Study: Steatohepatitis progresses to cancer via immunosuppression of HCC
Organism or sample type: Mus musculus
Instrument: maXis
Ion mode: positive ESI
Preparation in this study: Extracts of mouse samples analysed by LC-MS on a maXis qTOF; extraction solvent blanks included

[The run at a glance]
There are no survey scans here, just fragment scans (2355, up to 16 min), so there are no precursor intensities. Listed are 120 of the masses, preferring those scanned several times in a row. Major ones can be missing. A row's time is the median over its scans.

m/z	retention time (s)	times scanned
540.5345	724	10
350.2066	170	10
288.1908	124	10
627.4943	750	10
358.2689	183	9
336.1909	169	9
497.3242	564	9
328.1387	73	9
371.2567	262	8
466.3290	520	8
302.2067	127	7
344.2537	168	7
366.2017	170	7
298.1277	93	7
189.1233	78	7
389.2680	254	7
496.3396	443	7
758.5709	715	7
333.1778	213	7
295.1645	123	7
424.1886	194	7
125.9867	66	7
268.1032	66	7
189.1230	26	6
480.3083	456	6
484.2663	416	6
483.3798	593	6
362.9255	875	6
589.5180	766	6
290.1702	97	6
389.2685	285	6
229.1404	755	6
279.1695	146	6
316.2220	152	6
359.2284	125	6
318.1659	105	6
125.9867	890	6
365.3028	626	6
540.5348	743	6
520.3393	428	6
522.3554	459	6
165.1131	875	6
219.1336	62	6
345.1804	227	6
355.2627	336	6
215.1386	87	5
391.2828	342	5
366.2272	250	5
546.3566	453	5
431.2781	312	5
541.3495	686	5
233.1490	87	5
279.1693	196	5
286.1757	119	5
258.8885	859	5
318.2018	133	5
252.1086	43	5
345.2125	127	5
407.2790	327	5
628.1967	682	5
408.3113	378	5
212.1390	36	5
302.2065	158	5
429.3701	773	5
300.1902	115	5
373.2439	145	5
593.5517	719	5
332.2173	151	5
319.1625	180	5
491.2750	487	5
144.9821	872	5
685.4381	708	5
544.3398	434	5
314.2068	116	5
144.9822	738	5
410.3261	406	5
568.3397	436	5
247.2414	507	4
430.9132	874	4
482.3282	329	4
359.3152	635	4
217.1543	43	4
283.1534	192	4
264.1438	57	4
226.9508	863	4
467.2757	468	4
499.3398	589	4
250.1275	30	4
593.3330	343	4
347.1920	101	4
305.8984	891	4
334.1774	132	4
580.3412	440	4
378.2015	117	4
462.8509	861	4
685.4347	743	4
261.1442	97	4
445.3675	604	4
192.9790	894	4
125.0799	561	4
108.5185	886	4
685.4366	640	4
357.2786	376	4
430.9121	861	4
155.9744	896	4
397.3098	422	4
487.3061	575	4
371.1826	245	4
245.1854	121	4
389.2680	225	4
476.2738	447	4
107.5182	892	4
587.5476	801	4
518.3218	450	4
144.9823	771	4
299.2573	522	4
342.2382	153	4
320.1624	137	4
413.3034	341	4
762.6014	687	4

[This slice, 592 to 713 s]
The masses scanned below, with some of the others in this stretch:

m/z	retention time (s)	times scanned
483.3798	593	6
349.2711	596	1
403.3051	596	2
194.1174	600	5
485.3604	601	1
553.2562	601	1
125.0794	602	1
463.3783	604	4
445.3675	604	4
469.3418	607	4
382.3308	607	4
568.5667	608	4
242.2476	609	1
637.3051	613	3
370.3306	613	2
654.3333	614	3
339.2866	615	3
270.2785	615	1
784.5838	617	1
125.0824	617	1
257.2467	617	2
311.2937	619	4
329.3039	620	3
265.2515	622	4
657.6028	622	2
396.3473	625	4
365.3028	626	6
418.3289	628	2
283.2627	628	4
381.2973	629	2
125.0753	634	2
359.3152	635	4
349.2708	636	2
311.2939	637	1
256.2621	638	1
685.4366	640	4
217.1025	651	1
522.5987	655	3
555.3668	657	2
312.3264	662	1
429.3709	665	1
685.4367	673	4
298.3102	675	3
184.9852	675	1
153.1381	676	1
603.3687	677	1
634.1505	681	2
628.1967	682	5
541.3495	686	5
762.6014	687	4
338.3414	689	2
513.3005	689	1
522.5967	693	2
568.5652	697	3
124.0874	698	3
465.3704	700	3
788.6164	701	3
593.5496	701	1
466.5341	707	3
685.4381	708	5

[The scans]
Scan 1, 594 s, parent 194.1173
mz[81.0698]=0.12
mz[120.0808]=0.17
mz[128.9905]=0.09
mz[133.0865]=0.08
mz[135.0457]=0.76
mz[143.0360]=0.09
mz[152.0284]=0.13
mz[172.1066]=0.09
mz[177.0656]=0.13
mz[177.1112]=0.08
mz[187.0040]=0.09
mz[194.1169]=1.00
Likely formula C11H15NO2 ([M+H]+, ion C11H16NO2+).

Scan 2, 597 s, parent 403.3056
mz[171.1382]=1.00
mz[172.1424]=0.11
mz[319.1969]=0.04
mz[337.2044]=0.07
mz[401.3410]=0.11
[M+H]+ of C22H42O6; best candidate, uncertain: Triethylene glycol bis(2-ethylhexanoate), CCCCC(CC)C(=O)OCCOCCOCCOC(=O)C(CC)CCCC. Estimated probability 0.64.
Ranked candidates for C22H42O6 [M+H]+:
  Triethylene glycol bis(2-ethylhexanoate), CCCCC(CC)C(=O)OCCOCCOCCOC(=O)C(CC)CCCC, p=64%
  not listed, p=36%
Peak formulas, by exact mass:
  m/z 171.1382 C10H19O2+

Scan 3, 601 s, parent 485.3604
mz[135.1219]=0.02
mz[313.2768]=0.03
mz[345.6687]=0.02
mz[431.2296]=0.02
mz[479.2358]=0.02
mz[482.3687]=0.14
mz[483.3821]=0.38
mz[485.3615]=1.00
Tentative composition C29H50NaO4+. Another ion of the same compound would help confirm this.

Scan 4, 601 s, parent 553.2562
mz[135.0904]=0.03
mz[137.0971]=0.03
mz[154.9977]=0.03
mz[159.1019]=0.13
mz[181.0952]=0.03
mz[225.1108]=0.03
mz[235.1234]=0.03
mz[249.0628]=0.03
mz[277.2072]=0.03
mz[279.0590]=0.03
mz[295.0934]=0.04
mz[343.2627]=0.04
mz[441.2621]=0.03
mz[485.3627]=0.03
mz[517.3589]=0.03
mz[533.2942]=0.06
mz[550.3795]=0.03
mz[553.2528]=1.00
Low-mass fragments fit 137.0971 C9H13O+.

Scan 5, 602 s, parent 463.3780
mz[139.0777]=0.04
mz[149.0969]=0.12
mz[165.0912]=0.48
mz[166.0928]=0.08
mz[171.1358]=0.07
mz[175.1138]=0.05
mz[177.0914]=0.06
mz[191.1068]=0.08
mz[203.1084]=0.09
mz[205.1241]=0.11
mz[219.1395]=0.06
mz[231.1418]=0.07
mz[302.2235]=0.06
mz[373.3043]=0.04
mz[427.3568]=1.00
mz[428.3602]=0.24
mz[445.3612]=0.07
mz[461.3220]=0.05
Tentatively Cc1c(C)c2c(c(C)c1O)CCC(C)(CCCC(C)CCCC(C)(O)CCCC(C)(C)O)O2 or a related isomer (C29H50O4, [M+H]+). Estimated probability 0.51. Class: Prenol lipids.
Ranked candidates for C29H50O4 [M+H]+:
  Cc1c(C)c2c(c(C)c1O)CCC(C)(CCCC(C)CCCC(C)(O)CCCC(C)(C)O)O2, p=37%
  CC1=C(C)C(=O)C(CCC(C)(O)CCCC(C)CCCC(C)CCCC(C)(C)O)=C(C)C1=O, p=10%
  Cc1c(C)c2c(c(C)c1O)CCC(C)(CCCC(C)CC(O)CC(C)CCCC(C)(C)O)O2, p=9%
  Cc1c(C)c2c(c(C)c1O)CC(O)C(C)(CCCC(C)CCCC(C)CCCC(C)CO)O2 (in silico), p=4%
  not listed, p=40%
Peak formulas, by exact mass:
  m/z 149.0969 C10H13O+
  m/z 165.0912 C10H13O2+
  m/z 177.0914 C11H13O2+
  m/z 191.1068 C12H15O2+
  m/z 203.1084 C13H15O2+
  m/z 205.1241 C13H17O2+
  m/z 219.1395 C14H19O2+
  m/z 427.3568 C29H47O2+ (2 H2O lost)

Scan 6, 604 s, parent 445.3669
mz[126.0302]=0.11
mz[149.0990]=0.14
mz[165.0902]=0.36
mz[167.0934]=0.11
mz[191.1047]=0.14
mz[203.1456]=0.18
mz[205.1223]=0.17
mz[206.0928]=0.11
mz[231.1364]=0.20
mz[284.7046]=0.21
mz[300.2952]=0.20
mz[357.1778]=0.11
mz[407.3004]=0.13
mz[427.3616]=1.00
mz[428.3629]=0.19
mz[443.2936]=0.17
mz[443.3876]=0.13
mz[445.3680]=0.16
Tentative composition C29H49O3+.

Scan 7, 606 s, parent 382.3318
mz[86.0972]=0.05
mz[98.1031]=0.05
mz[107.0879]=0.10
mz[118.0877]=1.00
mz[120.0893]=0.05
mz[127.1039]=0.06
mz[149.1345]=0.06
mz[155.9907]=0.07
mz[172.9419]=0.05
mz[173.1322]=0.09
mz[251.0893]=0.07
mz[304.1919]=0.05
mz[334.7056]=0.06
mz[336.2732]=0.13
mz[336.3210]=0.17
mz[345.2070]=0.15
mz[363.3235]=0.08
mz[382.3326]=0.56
Composition C23H44NO3+; not identified further.

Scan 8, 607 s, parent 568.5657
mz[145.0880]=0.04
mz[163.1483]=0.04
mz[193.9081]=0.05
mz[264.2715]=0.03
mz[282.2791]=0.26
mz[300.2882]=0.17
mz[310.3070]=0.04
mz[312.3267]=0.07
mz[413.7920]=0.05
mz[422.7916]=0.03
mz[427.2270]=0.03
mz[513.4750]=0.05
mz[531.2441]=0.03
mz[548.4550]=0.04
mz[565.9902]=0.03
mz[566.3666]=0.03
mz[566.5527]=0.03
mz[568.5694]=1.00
Composition C36H74NO3+; not identified further.

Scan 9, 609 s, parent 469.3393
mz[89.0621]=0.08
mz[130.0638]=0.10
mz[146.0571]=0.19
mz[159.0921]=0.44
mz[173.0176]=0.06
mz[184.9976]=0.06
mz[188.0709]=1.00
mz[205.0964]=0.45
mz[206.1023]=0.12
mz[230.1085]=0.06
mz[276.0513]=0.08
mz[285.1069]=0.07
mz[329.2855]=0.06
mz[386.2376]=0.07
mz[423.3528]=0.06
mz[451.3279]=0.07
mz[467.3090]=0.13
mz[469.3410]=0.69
Likely the lipid FA 18:1 amide of tryptophan (C29H44N2O3, [M+H]+). Estimated probability 0.75.
Peak formulas, by exact mass:
  m/z 159.0921 C10H11N2+
  m/z 188.0709 C11H10NO2+
  m/z 329.2855 C23H37O+ (C6H8N2O2 lost)
  m/z 469.3410 C29H45N2O3+ (precursor)

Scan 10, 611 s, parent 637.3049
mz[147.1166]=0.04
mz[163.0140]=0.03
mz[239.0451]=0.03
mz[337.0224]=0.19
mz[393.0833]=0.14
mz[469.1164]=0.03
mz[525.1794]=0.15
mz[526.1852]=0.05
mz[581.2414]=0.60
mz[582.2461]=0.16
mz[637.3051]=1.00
Tentative composition C33H51O8P2+. Estimated probability 0.58.
Peak formulas, by exact mass:
  m/z 147.1166 C11H15+
  m/z 239.0451 C4H17O7P2+
  m/z 469.1164 C21H27O8P2+ (C12H24 lost)
  m/z 525.1794 C25H35O8P2+ (C8H16 lost)
  m/z 581.2414 C29H43O8P2+ (C4H8 lost)
  m/z 637.3051 C33H51O8P2+ (precursor)

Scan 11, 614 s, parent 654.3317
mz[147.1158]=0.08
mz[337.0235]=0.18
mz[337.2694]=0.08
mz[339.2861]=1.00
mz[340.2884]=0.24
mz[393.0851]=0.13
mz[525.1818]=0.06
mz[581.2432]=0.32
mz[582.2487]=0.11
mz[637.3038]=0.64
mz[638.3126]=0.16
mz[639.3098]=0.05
Tentative composition C33H54NO8P2+. Estimated probability 0.66.
Ranked candidates for C33H50O8P2 [M+NH4]+:
  CC(C)(C)c1ccc(OP2(=O)OCC3(CO2)COP(=O)(Oc2ccc(C(C)(C)C)cc2C(C)(C)C)OC3)c(C(C)(C)C)c1, p=27%
  CC(C)(C)c1cccc(C(C)(C)C)c1OP1(=O)OCC2(CO1)COP(=O)(Oc1c(C(C)(C)C)cccc1C(C)(C)C)OC2 (in silico), p=3%
  not listed, p=70%
Peak formulas, by exact mass:
  m/z 337.0235 C11H15O8P2+
  m/z 393.0851 C15H23O8P2+
  m/z 525.1818 C25H35O8P2+ (C8H19N lost)
  m/z 581.2432 C29H43O8P2+ (C4H11N lost)
  m/z 637.3038 C33H51O8P2+ (NH3 lost)
  m/z 638.3126 C33H52O8P2+•

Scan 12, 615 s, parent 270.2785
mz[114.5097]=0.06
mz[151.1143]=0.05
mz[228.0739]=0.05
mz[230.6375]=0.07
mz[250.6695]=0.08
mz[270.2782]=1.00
Tentative composition C17H36NO+. A better scan would help confirm this.

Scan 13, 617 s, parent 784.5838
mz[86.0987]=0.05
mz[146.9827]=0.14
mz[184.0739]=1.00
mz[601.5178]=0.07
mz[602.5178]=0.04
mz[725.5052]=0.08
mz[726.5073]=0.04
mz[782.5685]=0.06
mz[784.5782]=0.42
Lipid PC 36:3 (C44H82NO8P, [M+H]+); chains and positions are not fixed. Estimated probability 0.93.
Peak formulas, by exact mass:
  m/z 184.0739 C5H15NO4P+
  m/z 601.5178 C39H69O4+ (C5H14NO4P lost)
  m/z 602.5178 C38H68NO4+ (C6H15O4P lost)
  m/z 726.5073 C40H73NO8P+ (C4H10 lost)
  m/z 784.5782 C44H83NO8P+ (precursor)

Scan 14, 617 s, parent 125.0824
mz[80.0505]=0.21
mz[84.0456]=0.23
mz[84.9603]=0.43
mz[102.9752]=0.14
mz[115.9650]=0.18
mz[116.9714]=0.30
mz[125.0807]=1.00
Tentative composition C5H9N4+. A better scan would help confirm this.

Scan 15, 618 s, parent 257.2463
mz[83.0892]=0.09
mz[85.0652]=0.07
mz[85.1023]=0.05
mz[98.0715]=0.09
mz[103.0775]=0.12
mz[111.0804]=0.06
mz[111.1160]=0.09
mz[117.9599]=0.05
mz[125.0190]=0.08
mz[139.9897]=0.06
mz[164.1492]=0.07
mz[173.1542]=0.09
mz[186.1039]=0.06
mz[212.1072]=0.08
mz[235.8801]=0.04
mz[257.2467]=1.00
Composition C16H33O2+; not identified further. A better scan would help confirm this.

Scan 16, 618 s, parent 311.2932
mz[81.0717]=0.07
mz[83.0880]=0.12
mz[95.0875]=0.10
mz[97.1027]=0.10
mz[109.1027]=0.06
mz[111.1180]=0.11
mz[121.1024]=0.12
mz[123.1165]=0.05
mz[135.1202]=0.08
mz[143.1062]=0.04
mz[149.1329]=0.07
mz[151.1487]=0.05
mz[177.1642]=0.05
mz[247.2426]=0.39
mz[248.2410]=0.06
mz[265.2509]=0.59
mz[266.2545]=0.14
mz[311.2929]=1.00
Low-mass fragments fit 151.1487 C11H19+, 123.1165 C9H15+, 111.1180 C8H15+.

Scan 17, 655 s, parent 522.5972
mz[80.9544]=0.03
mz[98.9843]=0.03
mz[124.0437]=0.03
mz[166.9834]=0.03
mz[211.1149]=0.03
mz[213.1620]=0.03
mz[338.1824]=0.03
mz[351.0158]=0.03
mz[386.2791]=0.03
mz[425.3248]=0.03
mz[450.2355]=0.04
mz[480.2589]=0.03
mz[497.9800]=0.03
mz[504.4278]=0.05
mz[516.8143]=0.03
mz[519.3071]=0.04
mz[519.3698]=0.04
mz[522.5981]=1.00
Tentative composition C36H76N+.

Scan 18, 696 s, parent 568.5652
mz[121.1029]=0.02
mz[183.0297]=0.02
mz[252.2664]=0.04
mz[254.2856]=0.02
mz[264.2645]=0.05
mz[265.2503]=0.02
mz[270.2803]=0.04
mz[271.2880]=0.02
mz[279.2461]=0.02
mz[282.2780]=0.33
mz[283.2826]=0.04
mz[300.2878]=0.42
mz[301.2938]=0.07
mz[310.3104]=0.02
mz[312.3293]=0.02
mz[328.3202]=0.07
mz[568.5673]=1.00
Composition C36H74NO3+; not identified further. A better scan would help confirm this.

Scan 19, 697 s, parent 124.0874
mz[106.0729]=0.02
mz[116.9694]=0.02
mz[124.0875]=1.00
Tentative composition C6H10N3+. A better scan would help confirm this.

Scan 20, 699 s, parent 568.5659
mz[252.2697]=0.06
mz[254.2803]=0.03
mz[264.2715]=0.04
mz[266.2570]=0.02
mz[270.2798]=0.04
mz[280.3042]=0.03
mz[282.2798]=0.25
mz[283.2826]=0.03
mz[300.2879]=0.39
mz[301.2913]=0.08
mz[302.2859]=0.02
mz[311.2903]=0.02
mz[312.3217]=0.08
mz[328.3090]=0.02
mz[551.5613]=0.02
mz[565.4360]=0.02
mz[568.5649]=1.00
Tentative composition C36H74NO3+. A better scan would help confirm this.

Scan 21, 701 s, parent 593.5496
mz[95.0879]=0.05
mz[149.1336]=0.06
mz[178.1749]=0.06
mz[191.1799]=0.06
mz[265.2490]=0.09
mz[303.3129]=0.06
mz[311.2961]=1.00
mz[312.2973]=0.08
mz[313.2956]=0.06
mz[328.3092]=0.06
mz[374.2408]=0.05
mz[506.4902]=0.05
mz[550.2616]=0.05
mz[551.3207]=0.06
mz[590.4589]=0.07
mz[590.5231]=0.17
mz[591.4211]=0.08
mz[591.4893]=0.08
Tentative composition C38H73O4+. Estimated probability 0.89. Class: Fatty Acyls.
Peak formulas, by exact mass:
  m/z 149.1336 C11H17+
  m/z 191.1799 C14H23+
  m/z 311.2961 C20H39O2+

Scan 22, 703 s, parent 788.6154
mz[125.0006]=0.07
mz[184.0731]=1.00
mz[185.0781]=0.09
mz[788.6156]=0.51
Likely formula C44H86NO8P ([M+H]+, ion C44H87NO8P+). Estimated probability 0.96. Class: Glycerophospholipids.
Peak formulas, by exact mass:
  m/z 125.0006 C2H6O4P+
  m/z 184.0731 C5H15NO4P+
  m/z 788.6156 C44H87NO8P+ (precursor)

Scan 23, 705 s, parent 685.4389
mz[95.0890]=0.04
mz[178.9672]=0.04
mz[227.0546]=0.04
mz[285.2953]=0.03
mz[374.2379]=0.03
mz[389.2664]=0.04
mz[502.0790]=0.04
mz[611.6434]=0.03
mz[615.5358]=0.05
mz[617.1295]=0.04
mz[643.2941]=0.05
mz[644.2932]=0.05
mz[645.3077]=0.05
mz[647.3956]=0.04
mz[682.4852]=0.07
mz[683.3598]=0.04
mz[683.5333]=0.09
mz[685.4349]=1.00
Tentative composition C42H63NaO4P+. Another ion of the same compound would help confirm this.

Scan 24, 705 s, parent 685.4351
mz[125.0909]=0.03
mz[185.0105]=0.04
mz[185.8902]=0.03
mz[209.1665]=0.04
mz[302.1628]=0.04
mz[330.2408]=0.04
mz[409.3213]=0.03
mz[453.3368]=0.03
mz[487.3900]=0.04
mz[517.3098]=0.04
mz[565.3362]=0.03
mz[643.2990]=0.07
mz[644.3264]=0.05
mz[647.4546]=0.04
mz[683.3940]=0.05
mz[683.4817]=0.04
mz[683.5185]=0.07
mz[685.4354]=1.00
Tentative composition C42H63NaO4P+. Another ion of the same compound would help confirm this.

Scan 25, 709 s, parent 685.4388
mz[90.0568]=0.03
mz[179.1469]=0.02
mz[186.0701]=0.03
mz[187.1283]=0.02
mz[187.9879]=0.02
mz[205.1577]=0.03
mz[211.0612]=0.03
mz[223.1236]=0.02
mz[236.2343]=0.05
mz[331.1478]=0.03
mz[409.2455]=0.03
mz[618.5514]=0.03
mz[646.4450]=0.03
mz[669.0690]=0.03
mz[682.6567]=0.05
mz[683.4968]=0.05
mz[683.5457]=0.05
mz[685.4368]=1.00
Tentative composition C42H63NaO4P+. Another ion of the same compound would help confirm this.

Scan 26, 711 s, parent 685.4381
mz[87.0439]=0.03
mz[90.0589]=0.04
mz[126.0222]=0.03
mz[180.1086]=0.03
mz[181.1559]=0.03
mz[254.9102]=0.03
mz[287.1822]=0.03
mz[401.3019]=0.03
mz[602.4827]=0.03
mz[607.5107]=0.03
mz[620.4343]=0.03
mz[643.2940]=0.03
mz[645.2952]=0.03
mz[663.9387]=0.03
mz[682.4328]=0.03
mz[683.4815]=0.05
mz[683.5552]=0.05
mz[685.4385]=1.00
Tentative composition C42H63NaO4P+. Another ion of the same compound would help confirm this.

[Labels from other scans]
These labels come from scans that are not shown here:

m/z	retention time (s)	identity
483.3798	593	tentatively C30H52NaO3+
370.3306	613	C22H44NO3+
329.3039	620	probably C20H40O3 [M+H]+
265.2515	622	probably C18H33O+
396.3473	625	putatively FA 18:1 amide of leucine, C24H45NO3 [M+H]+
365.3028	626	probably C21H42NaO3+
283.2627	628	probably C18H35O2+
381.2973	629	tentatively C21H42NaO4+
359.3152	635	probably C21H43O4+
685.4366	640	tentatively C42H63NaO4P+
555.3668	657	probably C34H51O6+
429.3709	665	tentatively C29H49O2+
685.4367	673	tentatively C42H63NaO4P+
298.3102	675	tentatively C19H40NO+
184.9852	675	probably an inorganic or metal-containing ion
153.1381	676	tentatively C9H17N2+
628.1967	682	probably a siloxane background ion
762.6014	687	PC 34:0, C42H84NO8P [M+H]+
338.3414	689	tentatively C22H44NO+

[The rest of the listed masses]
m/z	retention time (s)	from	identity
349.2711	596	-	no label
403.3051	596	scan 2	tentatively Triethylene glycol bis(2-ethylhexanoate), C22H42O6 [M+H]+, usually a lab contaminant
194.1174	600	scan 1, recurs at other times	probably C11H15NO2 [M+H]+ (perhaps background, or a peak's tail)
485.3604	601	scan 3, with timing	probably [M+Na]+ of the molecule that gives 463.3783 (C29H50O4)
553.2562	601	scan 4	no label
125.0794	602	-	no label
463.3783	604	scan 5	tentatively Cc1c(C)c2c(c(C)c1O)CCC(C)(CCCC(C)CCCC(C)(O)CCCC(C)(C)O)O2 or an isomer, C29H50O4 [M+H]+
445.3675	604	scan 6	tentatively C29H49O3+
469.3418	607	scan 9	likely FA 18:1 amide of tryptophan, C29H44N2O3 [M+H]+
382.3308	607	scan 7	probably C23H44NO3+
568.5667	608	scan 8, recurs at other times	probably C36H74NO3+ (perhaps background, or a peak's tail)
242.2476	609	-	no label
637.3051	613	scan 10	tentatively C33H51O8P2+
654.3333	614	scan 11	tentatively C33H54NO8P2+
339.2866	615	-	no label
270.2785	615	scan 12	tentatively C17H36NO+
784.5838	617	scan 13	PC 36:3, C44H82NO8P [M+H]+
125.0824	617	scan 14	tentatively C5H9N4+
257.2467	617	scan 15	probably C16H33O2+
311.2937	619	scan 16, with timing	probably [M+H-H2O]+ of the molecule that gives 329.3039 (C20H40O3)
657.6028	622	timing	probably [2M+H]+ of the molecule that gives 329.3039 (C20H40O3)
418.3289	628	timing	probably [M+Na]+ of the molecule that gives 396.3473 (putatively FA 18:1 amide of leucine)
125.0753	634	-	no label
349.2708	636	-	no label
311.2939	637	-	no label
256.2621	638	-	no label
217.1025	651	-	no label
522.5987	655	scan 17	tentatively C36H76N+
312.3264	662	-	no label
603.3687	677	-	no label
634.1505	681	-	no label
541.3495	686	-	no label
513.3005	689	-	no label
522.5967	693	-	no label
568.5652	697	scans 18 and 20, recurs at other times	probably C36H74NO3+ (perhaps background, or a peak's tail)
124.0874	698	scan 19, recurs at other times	tentatively C6H10N3+ (perhaps background, or a peak's tail)
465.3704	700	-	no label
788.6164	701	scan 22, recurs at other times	probably C44H86NO8P [M+H]+ (perhaps background, or a peak's tail)
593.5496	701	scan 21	tentatively C38H73O4+
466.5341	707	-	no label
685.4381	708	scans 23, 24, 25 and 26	tentatively C42H63NaO4P+

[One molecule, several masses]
- At 604 s, 2 masses probably come from one molecule, tentatively Cc1c(C)c2c(c(C)c1O)CCC(C)(CCCC(C)CCCC(C)(O)CCCC(C)(C)O)O2 or an isomer (C29H50O4): 463.3783 [M+H]+ and 485.3604 [M+Na]+.
- At 620 s, 3 masses probably come from one molecule, C20H40O3: 329.3039 [M+H]+, 311.2937 [M+H-H2O]+ and 657.6028 [2M+H]+.
- At 625 s, 2 masses probably come from one molecule, putatively FA 18:1 amide of leucine (C24H45NO3): 396.3473 [M+H]+ and 418.3289 [M+Na]+.